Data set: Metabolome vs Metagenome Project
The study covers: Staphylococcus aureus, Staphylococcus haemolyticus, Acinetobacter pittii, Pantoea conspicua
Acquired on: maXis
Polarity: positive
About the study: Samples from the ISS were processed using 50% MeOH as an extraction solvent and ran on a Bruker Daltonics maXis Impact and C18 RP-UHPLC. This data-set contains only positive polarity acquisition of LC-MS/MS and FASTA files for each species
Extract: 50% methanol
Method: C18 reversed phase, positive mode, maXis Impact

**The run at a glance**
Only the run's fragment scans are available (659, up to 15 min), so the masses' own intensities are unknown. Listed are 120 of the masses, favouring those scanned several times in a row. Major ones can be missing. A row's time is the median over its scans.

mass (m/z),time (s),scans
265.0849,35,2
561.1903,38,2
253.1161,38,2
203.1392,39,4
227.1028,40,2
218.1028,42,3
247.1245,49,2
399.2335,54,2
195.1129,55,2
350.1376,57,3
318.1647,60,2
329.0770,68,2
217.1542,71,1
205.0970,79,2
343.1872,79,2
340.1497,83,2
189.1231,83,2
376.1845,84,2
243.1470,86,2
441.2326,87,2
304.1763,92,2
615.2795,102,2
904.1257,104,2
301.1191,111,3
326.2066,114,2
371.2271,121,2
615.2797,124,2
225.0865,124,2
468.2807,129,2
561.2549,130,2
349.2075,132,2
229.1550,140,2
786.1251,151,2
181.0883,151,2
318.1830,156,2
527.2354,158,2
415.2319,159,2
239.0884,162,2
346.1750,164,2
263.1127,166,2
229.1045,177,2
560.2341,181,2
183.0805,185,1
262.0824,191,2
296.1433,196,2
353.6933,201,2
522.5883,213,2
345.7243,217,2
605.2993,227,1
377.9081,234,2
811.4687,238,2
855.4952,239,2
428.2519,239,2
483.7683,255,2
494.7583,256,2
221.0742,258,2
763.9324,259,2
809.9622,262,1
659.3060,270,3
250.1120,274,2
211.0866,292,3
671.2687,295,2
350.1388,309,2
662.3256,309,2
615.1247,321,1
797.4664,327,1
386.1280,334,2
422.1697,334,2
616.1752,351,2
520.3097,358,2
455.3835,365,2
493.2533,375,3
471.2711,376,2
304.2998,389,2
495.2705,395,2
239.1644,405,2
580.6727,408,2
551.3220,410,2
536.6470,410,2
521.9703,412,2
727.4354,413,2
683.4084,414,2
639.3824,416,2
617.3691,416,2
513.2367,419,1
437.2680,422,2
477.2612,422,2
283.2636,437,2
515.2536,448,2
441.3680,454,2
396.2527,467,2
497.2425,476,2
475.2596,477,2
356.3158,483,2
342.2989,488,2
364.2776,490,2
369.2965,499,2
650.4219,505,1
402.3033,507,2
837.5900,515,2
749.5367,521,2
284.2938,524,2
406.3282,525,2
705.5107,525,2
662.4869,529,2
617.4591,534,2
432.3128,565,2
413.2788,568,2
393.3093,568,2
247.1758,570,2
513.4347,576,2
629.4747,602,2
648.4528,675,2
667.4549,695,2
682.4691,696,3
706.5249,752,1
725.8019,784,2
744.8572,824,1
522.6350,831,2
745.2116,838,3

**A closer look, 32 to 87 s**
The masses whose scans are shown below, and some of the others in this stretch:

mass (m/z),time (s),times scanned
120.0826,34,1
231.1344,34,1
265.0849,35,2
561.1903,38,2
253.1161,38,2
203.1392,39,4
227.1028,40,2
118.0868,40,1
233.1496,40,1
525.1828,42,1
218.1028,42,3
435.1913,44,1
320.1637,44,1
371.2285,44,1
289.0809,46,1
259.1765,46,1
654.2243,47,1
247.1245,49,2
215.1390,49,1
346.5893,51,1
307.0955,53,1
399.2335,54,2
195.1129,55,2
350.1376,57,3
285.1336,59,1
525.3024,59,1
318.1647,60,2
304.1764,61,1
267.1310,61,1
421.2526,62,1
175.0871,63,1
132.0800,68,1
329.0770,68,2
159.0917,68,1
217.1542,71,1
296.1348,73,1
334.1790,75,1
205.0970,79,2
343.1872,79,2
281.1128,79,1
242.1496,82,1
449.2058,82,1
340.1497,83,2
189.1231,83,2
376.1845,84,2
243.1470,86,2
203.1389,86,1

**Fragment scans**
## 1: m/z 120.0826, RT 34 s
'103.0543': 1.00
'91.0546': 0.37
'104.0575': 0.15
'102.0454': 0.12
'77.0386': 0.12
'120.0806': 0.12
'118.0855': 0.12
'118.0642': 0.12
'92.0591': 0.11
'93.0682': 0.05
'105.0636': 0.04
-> By mass alone: 103.0543 C8H7+, 91.0546 C7H7+, 77.0386 C6H5+.

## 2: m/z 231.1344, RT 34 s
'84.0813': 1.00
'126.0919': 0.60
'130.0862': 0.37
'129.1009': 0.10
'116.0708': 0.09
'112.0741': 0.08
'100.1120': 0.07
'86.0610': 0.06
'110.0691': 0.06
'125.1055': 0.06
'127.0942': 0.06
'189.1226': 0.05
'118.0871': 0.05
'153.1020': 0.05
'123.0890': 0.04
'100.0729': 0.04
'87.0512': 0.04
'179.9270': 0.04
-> Likely N,N'-Diacetyl-lysine, CC(=O)NCCCCC(NC(C)=O)C(=O)O (C10H18N2O4, [M+H]+). Estimated probability 0.71. Likely class: Carboxylic acids and derivatives.
Peaks: 84.0813: C5H10N+; 86.0610: C4H8NO+ (piece *CCNC(C)=O); 100.1120: C6H14N+; 116.0708: C5H10NO2+; 118.0871: C5H12NO2+; 126.0919: C7H12NO+; 130.0862: C6H12NO2+; 153.1020: C8H13N2O+; 189.1226: C8H17N2O3+
Candidates for C10H18N2O4 [M+H]+, with the chance of each: N,N'-Diacetyl-lysine, CC(=O)NCCCCC(NC(C)=O)C(=O)O (0.71); other (0.29)

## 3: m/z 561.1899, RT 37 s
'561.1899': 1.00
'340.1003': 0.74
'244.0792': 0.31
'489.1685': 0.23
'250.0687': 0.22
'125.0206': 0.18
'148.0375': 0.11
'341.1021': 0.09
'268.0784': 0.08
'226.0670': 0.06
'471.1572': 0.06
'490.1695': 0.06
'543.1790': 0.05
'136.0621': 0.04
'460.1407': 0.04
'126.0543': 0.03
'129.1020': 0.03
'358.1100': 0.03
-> C21H34N2NaO14+; most likely C21H34N2O14 as [M+Na]+. No structure assigned. Estimated probability 0.99.
Peaks: 125.0206: C4H6NaO3+; 126.0543: C6H8NO2+; 129.1020: C6H13N2O+; 148.0375: C6H7NNaO2+; 244.0792: C8H15NNaO6+; 250.0687: C10H13NNaO5+; 268.0784: C10H15NNaO6+; 358.1100: C13H21NNaO9+; 460.1407: C17H27NNaO12+; 471.1572: C18H28N2NaO11+; 543.1790: C21H32N2NaO13+; 561.1899: C21H34N2NaO14+ precursor
Candidates for C21H34N2O14 [M+Na]+, with the chance of each: CC(=O)NC1C(O)OC(CO)C(OC2OC(COC(C)=O)C(O)C(OC(C)C(=O)O)C2NC(C)=O)C1O (in silico) (0.13); (NAG)(DAM)-None, CC(=O)NC1C(OC2C(COC(C)=O)OC(O)C(NC(C)=O)C2OC(C)C(=O)O)OC(CO)C(O)C1O (0.12); (DAG)(NAM)-None, CC(=O)NC1C(OC2C(CO)OC(O)C(NC(C)=O)C2OC(C)C(=O)O)OC(COC(C)=O)C(O)C1O (0.04); other (0.71)

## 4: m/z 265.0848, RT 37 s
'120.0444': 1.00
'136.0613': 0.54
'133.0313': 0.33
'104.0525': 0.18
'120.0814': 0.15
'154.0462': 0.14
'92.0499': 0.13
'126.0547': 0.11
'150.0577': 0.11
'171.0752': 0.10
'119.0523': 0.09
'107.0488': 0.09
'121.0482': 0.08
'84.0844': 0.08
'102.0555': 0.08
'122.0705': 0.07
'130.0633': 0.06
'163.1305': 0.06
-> By mass alone: 122.0705 C6H8N3+, 120.0814 C8H10N+, 102.0555 C4H8NO2+, 92.0499 C6H6N+. Candidate ion formulas, none certain: C9H17N2O5S+, score 0.35.

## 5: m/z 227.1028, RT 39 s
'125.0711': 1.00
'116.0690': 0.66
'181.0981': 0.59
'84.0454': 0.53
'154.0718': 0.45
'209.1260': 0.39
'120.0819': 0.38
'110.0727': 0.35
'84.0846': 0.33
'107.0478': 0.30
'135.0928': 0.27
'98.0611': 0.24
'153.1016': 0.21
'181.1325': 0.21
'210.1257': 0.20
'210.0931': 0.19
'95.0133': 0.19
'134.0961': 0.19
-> C10H15N2O4+; most likely C10H14N2O4 as [M+H]+. No structure assigned.

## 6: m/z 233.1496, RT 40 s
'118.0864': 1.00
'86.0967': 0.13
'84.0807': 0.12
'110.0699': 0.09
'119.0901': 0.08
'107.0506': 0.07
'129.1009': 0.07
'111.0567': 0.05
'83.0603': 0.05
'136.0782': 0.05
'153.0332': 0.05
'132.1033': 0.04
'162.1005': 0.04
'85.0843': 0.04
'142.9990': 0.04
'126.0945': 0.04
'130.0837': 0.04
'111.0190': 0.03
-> C10H21N2O4+; most likely C10H20N2O4 as [M+H]+. No structure assigned. Estimated probability 0.86. Likely class: Carboxylic acids and derivatives.
Peaks: 83.0603: C4H7N2+; 84.0807: C5H10N+; 86.0967: C5H12N+; 118.0864: C5H12NO2+

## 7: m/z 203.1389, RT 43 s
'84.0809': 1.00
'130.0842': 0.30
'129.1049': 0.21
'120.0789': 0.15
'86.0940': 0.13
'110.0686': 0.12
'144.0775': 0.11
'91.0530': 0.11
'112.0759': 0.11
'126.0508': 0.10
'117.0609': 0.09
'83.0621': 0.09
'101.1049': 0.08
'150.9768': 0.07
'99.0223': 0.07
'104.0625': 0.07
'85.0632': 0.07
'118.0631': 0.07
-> Composition C9H19N2O3+; not identified further. Estimated probability 0.95. Likely class: Carboxylic acids and derivatives.
Peaks: 84.0809: C5H10N+; 112.0759: C6H10NO+
Candidates for C9H18N2O3 [M+H]+, with the chance of each: N6-Propionyl-lysine, CCC(=O)NCCCCC(N)C(=O)O (0.07); 6-amino-2-(propanoylamino)hexanoic acid, CCC(=O)NC(CCCCN)C(=O)O (in silico) (0.06); other (0.87)

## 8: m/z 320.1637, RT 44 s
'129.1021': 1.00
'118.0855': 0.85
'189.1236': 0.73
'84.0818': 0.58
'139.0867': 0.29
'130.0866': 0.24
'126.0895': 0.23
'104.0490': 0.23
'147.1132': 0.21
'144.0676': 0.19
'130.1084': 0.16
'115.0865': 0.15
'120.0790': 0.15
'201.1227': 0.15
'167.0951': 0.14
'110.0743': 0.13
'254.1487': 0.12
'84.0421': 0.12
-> C13H26N3O4S+; most likely C13H25N3O4S as [M+H]+. No structure assigned. Estimated probability 0.91. Likely class: Carboxylic acids and derivatives.
Peaks: 104.0490: C7H6N+; 115.0865: C5H11N2O+; 118.0855: C5H12NO2+; 129.1021: C6H13N2O+; 130.0866: C6H12NO2+; 139.0867: C7H11N2O+; 144.0676: C9H8N2+•; 147.1132: C6H15N2O2+; 189.1236: C8H17N2O3+; 201.1227: C9H17N2O3+; 254.1487: C12H20N3O3+

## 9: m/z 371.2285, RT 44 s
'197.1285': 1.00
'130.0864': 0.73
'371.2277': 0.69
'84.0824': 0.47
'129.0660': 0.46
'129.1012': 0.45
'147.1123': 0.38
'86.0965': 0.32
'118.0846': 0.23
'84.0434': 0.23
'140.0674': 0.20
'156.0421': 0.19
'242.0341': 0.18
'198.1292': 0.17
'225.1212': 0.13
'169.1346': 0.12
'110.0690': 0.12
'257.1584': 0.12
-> Composition C17H31N4O5+; not identified further. Estimated probability 0.99.
Peaks: 84.0434: C4H6NO+; 86.0965: C5H12N+; 129.0660: C5H9N2O2+; 129.1012: C6H13N2O+; 130.0864: C6H12NO2+; 147.1123: C6H15N2O2+; 197.1285: C10H17N2O2+; 371.2277: C17H31N4O5+ precursor

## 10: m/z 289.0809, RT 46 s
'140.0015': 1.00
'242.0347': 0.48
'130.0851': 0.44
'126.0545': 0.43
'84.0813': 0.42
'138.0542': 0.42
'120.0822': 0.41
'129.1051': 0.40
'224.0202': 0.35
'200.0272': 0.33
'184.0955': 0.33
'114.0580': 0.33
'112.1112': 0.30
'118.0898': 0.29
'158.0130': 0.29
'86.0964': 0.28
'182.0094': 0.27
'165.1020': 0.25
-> By mass alone: 86.0964 C5H12N+, 84.0813 C5H10N+.

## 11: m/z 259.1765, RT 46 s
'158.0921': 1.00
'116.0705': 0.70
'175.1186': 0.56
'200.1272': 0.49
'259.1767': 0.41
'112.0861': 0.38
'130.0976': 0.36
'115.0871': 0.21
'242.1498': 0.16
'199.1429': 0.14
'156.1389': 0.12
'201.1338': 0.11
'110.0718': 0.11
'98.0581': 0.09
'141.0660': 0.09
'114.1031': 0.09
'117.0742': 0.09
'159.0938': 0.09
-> C11H23N4O3+; most likely C11H22N4O3 as [M+H]+. No structure assigned. Estimated probability 0.97. Likely class: Carboxylic acids and derivatives.
Peaks: 110.0718: C5H8N3+; 112.0861: C5H10N3+; 114.1031: C5H12N3+; 115.0871: C5H11N2O+; 116.0705: C5H10NO2+; 130.0976: C5H12N3O+; 141.0660: C6H9N2O2+; 156.1389: C9H18NO+; 158.0921: C6H12N3O2+; 175.1186: C6H15N4O2+; 199.1429: C10H19N2O2+; 200.1272: C10H18NO3+; 201.1338: C8H17N4O2+; 242.1498: C11H20N3O3+; 259.1767: C11H23N4O3+ precursor
Candidates for C11H22N4O3 [M+H]+, with the chance of each: Arg-C5:0, CCCCC(=O)NC(CCCNC(=N)N)C(=O)O (in silico) (0.12); CC(C)CC(=O)NC(CCCNC(=N)N)C(=O)O (in silico) (0.06); other (0.82)

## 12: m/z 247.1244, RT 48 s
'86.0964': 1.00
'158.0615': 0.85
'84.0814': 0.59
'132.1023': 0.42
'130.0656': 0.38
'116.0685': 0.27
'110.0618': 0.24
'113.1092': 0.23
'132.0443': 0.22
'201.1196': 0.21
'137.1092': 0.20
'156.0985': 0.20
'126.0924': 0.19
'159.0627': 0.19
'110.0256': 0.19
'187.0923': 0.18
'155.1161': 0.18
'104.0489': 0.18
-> Precursor loses CH2O2 to 201.1196. By mass alone: 132.1023 C6H14NO2+, 104.0489 C7H6N+, 84.0814 C5H10N+.

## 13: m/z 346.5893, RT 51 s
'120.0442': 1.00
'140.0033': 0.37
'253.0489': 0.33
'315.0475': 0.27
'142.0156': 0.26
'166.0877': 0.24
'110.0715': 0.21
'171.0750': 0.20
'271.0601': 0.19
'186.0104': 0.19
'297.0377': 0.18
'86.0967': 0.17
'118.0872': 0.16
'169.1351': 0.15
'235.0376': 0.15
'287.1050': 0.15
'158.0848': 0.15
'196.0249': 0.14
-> By mass alone: 118.0872 C5H12NO2+, 86.0967 C5H12N+.

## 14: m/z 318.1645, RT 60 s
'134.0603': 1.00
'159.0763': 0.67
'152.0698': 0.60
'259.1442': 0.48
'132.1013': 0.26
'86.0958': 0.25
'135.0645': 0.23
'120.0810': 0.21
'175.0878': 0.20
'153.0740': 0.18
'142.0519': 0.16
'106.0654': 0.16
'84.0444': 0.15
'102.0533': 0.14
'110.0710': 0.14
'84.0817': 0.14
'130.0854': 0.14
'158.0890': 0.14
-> Tentative composition C13H24N3O6+. This scan alone may not settle the call. Estimated probability 0.70.
Peaks: 84.0444: C4H6NO+; 86.0958: C5H12N+; 106.0654: C7H8N+; 110.0710: C5H8N3+; 120.0810: C8H10N+; 130.0854: C6H12NO2+; 132.1013: C6H14NO2+; 134.0603: C8H8NO+; 142.0519: C9H6N2+•; 152.0698: C8H10NO2+; 159.0763: C6H11N2O3+
Candidates for C13H23N3O6 [M+H]+, with the chance of each: Asp-Ala-Ile, CCC(C)C(NC(=O)C(C)NC(=O)C(N)CC(=O)O)C(=O)O (0.13); Gly-Glu-Ile, CCC(C)C(NC(=O)C(CCC(=O)O)NC(=O)CN)C(=O)O (0.11); Gly-Glu-Leu, CC(C)CC(NC(=O)C(CCC(=O)O)NC(=O)CN)C(=O)O (0.04); Ala-Asp-Ile, CCC(C)C(NC(=O)C(CC(=O)O)NC(=O)C(C)N)C(=O)O (0.03); other (0.69)

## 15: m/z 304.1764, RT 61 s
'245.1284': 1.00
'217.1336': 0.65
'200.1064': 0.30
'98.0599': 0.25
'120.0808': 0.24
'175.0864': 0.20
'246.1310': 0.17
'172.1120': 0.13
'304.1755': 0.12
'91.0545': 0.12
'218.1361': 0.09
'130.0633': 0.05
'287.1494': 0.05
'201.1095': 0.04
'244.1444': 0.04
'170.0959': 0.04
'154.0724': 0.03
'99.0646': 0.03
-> Likely N=C(N)NCCCC1NC(=O)C(Cc2ccccc2)NC1=O or a close isomer (C15H21N5O2, [M+H]+). Estimated probability 0.79.
Peaks: 91.0545: C7H7+; 98.0599: C5H8NO+; 120.0808: C8H10N+; 172.1120: C12H14N+; 175.0864: C10H11N2O+; 200.1064: C13H14NO+; 217.1336: C13H17N2O+; 245.1284: C14H17N2O2+; 287.1494: C15H19N4O2+; 304.1755: C15H22N5O2+ precursor

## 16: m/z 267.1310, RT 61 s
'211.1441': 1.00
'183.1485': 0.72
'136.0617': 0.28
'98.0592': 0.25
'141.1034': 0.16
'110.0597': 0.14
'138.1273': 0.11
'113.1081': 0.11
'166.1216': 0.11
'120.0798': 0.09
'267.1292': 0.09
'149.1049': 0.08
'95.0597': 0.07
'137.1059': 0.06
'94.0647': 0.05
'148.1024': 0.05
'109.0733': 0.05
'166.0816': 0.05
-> By mass alone: 138.1273 C9H16N+, 113.1081 C6H13N2+, 95.0597 C5H7N2+, 94.0647 C6H8N+.

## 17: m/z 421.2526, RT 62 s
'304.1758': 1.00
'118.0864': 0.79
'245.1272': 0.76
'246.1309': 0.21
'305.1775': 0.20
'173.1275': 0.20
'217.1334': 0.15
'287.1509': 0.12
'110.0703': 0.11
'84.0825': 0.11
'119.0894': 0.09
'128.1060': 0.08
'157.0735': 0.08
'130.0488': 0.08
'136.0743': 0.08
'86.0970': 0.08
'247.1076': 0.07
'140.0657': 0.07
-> By mass alone: 118.0864 C5H12NO2+, 86.0970 C5H12N+.

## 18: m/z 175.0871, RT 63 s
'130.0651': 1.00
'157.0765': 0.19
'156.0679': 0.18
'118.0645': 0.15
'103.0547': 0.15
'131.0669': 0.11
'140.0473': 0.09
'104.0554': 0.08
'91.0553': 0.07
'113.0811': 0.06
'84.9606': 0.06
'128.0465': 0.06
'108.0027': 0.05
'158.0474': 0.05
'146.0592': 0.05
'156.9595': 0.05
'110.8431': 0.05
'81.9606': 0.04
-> Tentative composition C10H11N2O+. The call may need more than this one scan. Estimated probability 0.73.
Peaks: 103.0547: C8H7+; 118.0645: C8H8N+; 130.0651: C9H8N+; 146.0592: C9H8NO+; 156.0679: C10H8N2+•; 157.0765: C10H9N2+
Candidates for C10H10N2O [M+H]+, with the chance of each: 2-amino-1-(1H-indol-3-yl)ethanone, NCC(=O)c1c[nH]c2ccccc12 (0.11); other (0.89)

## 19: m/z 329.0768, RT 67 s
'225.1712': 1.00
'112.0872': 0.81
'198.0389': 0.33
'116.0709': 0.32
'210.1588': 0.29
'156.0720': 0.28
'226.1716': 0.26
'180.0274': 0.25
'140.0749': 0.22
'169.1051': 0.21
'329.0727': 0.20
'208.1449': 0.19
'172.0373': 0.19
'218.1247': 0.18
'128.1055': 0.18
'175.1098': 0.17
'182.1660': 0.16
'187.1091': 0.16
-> By mass alone: 116.0709 C5H10NO2+.

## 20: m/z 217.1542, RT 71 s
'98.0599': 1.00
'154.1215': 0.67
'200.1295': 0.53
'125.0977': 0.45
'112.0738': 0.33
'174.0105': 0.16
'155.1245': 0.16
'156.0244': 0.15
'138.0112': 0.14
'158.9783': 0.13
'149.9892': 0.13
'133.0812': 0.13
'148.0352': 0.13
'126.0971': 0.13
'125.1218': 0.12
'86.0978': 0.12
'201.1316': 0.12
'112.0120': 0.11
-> Tentative composition C10H21N2O3+. Much of the strong signal is not assigned to this ion.

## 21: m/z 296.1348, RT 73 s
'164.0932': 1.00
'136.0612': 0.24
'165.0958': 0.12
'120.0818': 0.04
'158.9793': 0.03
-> Likely n6-ethyladenosine, CCNc1ncnc2c1ncn2C1OC(CO)C(O)C1O or a close isomer (C12H17N5O4, [M+H]+). Estimated probability 0.71. Likely class: Purine nucleosides.
Peaks: 164.0932: C7H10N5+
Candidates for C12H17N5O4 [M+H]+, with the chance of each: n6-ethyladenosine, CCNc1ncnc2c1ncn2C1OC(CO)C(O)C1O (0.48); other (0.52)

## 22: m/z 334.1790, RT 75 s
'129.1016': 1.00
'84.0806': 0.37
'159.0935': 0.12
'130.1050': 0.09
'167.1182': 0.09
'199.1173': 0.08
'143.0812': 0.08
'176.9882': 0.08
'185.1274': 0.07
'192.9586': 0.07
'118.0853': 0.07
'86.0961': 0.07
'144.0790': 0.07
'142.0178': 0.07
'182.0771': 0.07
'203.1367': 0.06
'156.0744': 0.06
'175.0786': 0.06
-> Tentative composition C14H28N3O4S+. Estimated probability 0.55.
Peaks: 84.0806: C5H10N+; 86.0961: C5H12N+; 118.0853: C5H12NO2+; 129.1016: C6H13N2O+; 143.0812: C6H11N2O2+; 167.1182: C9H15N2O+; 175.0786: C8H15O2S+; 185.1274: C9H17N2O2+

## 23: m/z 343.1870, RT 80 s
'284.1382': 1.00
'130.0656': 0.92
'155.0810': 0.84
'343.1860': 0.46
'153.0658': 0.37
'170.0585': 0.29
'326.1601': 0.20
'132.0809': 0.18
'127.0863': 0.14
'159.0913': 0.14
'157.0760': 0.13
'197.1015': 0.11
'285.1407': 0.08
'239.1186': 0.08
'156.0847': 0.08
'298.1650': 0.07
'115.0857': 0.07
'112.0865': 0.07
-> Tentatively NC(N)=NCCCC1NC(=O)C(Cc2c[nH]c3ccccc23)NC1=O or a related isomer (C17H22N6O2, [M+H]+). Estimated probability 0.52. Likely class: Indoles and derivatives.
Peaks: 112.0865: C5H10N3+; 115.0857: C5H11N2O+; 127.0863: C6H11N2O+; 130.0656: C9H8N+; 132.0809: C9H10N+; 153.0658: C7H9N2O2+; 155.0810: C7H11N2O2+; 157.0760: C10H9N2+; 159.0913: C10H11N2+; 170.0585: C9H6N4+•; 239.1186: C15H15N2O+; 284.1382: C16H18N3O2+; 298.1650: C16H20N5O+; 326.1601: C17H20N5O2+; 343.1860: C17H23N6O2+ precursor

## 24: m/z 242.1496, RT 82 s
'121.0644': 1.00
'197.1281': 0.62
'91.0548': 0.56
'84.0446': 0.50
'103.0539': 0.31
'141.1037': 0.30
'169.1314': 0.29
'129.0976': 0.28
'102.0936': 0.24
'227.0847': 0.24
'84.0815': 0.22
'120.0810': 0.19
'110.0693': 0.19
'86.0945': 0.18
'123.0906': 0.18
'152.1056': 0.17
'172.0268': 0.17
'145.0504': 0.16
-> Precursor loses CH3NO to 197.1281. By mass alone: 120.0810 C8H10N+, 103.0539 C8H7+, 91.0548 C7H7+, 84.0815 C5H10N+, 84.0446 C4H6NO+. Candidate ion formulas, none certain: C11H20N3O3+, score 0.18.

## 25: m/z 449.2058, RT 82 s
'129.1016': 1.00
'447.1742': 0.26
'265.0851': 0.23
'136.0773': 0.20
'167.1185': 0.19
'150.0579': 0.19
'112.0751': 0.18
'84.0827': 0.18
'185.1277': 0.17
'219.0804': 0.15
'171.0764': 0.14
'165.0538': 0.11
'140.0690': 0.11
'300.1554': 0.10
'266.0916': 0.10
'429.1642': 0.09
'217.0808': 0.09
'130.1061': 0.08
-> C18H33N4O7S+; most likely C18H32N4O7S as [M+H]+. No structure assigned. Estimated probability 0.74.
Peaks: 112.0751: C6H10NO+; 129.1016: C6H13N2O+; 140.0690: C5H8N4O+•; 150.0579: C5H12NO2S+; 165.0538: C9H9O3+; 167.1185: C9H15N2O+; 171.0764: C7H11N2O3+; 185.1277: C9H17N2O2+; 217.0808: C8H13N2O5+; 265.0851: C9H17N2O5S+; 300.1554: C13H22N3O5+

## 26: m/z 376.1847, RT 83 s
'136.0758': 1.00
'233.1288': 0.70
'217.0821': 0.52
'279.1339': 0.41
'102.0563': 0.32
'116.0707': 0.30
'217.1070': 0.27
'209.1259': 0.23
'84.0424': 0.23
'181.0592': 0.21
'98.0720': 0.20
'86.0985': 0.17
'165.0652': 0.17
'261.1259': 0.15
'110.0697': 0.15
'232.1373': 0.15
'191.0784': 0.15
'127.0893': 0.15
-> By mass alone: 136.0758 C8H10NO+, 116.0707 C5H10NO2+.

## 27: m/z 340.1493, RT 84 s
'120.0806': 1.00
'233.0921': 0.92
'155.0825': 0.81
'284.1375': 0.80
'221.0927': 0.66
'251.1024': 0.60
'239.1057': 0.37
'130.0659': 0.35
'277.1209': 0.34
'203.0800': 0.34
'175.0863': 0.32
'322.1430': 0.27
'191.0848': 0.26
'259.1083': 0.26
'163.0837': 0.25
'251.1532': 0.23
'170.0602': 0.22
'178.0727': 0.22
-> By mass alone: 130.0659 C9H8N+, 120.0806 C8H10N+.

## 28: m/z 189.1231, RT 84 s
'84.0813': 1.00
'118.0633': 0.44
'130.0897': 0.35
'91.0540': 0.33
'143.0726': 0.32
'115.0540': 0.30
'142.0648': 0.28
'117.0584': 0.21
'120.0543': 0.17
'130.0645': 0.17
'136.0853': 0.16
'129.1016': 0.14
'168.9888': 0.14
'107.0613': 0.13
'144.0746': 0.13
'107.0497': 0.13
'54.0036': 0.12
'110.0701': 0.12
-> [M+H]+ of C8H16N2O3; best candidate, uncertain: N-alpha-acetyllysine, CC(=O)NC(CCCCN)C(=O)O.

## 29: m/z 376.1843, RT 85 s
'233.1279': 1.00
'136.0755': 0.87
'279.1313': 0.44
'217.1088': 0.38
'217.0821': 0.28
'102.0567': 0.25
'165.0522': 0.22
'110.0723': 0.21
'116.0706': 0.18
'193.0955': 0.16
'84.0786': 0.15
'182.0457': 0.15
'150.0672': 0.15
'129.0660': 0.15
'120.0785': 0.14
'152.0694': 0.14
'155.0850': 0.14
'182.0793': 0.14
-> By mass alone: 155.0850 C12H11+, 116.0706 C5H10NO2+.

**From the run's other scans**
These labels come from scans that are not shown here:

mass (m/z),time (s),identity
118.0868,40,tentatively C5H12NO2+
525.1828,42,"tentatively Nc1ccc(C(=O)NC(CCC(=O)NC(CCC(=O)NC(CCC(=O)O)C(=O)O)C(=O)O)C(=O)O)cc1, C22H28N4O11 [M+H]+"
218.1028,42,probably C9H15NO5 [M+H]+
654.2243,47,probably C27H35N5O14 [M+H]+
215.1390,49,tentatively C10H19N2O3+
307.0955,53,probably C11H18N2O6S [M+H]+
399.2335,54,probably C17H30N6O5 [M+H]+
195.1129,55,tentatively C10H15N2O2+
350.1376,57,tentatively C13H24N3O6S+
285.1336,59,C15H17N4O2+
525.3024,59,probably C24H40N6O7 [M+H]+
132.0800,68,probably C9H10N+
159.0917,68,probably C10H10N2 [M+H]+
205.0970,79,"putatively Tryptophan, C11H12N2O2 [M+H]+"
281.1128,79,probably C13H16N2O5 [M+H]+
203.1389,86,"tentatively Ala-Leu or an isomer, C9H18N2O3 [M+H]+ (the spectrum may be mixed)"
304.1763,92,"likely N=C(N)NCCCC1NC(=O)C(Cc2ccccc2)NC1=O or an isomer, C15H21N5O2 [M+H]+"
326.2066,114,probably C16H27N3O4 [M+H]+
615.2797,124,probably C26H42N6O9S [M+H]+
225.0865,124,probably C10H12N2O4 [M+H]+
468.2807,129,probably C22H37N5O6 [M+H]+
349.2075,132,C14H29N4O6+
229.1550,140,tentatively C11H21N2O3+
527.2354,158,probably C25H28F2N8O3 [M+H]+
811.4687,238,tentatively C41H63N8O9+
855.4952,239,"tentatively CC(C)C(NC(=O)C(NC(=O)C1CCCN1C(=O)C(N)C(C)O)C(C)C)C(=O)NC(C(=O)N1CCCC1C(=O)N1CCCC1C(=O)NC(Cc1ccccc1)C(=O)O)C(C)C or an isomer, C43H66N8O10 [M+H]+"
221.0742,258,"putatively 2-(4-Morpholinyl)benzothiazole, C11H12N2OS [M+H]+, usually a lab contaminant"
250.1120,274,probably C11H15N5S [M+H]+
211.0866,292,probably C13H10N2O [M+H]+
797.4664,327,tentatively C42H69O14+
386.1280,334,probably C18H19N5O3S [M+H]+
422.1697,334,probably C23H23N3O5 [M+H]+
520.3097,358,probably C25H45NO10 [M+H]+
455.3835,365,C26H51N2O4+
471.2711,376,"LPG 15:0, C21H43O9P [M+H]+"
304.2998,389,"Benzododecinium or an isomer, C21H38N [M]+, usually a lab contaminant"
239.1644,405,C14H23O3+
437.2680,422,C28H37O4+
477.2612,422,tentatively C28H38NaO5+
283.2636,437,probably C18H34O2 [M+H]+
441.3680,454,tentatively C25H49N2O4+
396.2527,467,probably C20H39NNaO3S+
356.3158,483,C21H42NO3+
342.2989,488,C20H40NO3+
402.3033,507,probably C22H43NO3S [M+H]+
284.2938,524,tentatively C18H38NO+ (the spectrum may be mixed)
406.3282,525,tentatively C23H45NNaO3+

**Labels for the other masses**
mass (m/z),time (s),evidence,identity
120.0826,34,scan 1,unknown
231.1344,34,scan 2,"likely N,N'-Diacetyl-lysine, C10H18N2O4 [M+H]+"
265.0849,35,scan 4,unknown
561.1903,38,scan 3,probably C21H34N2O14 [M+Na]+
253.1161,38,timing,"probably [M+Na]+ of the molecule that gives 231.1344 (likely N,N'-Diacetyl-lysine)"
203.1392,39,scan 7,C9H19N2O3+
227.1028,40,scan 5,probably C10H14N2O4 [M+H]+
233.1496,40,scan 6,probably C10H20N2O4 [M+H]+
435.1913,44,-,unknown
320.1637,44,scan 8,probably C13H25N3O4S [M+H]+
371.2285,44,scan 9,C17H31N4O5+
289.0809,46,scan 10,unknown
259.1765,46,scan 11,probably C11H22N4O3 [M+H]+
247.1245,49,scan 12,unknown
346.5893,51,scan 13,unknown
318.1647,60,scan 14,tentatively C13H24N3O6+
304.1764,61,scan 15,"likely N=C(N)NCCCC1NC(=O)C(Cc2ccccc2)NC1=O or an isomer, C15H21N5O2 [M+H]+"
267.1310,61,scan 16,unknown
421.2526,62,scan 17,unknown
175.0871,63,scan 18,tentatively C10H11N2O+
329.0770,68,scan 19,unknown
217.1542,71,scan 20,tentatively C10H21N2O3+ (the spectrum may be mixed)
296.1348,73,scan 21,"likely n6-ethyladenosine or an isomer, C12H17N5O4 [M+H]+"
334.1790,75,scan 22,tentatively C14H28N3O4S+
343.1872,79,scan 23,"tentatively NC(N)=NCCCC1NC(=O)C(Cc2c[nH]c3ccccc23)NC1=O or an isomer, C17H22N6O2 [M+H]+"
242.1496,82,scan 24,unknown
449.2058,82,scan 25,probably C18H32N4O7S [M+H]+
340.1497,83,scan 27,unknown
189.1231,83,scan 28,"tentatively N-alpha-acetyllysine, C8H16N2O3 [M+H]+"
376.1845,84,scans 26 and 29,unknown
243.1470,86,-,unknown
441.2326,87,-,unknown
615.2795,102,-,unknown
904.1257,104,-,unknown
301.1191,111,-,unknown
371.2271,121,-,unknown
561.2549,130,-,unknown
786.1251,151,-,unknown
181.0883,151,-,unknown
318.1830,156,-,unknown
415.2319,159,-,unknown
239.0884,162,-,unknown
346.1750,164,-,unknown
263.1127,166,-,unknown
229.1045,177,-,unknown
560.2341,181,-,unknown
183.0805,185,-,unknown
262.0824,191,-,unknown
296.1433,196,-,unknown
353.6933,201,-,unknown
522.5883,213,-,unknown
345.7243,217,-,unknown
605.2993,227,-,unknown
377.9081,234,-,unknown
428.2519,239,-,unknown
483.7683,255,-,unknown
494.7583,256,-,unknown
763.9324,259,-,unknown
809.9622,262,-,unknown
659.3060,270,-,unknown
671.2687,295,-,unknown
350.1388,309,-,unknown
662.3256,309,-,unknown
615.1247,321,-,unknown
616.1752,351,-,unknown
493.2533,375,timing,probably [M+Na]+ of the molecule that gives 471.2711 (LPG 15:0)
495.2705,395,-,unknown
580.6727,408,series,"probably a PEG-type polymer or detergent, one of a series 44.026 Da apart in neutral mass"
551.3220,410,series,"probably a PEG-type polymer or detergent, one of a series 44.026 Da apart in neutral mass"
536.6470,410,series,"probably a PEG-type polymer or detergent, one of a series 44.026 Da apart in neutral mass"
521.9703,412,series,"probably a PEG-type polymer or detergent, one of a series 44.026 Da apart in neutral mass"
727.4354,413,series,"probably a PEG-type polymer or detergent, one of a series 44.026 Da apart in neutral mass"
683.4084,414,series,"probably a PEG-type polymer or detergent, one of a series 44.026 Da apart in neutral mass"
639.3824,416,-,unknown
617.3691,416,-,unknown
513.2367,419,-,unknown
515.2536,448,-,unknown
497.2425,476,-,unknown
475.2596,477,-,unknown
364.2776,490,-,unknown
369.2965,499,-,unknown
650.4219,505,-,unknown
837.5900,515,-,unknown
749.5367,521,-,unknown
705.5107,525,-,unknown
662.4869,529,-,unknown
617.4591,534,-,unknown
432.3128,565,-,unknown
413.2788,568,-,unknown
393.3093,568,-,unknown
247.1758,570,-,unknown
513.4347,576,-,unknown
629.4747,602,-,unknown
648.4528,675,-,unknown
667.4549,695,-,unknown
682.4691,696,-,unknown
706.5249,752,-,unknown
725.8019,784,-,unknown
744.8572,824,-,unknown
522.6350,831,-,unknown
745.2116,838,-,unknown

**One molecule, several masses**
- At 34 s, 2 masses probably come from one molecule, likely N,N'-Diacetyl-lysine (C10H18N2O4): 231.1344 [M+H]+ and 253.1161 [M+Na]+.
- At 376 s, 2 masses probably come from one molecule, LPG 15:0 (C21H43O9P): 471.2711 [M+H]+ and 493.2533 [M+Na]+.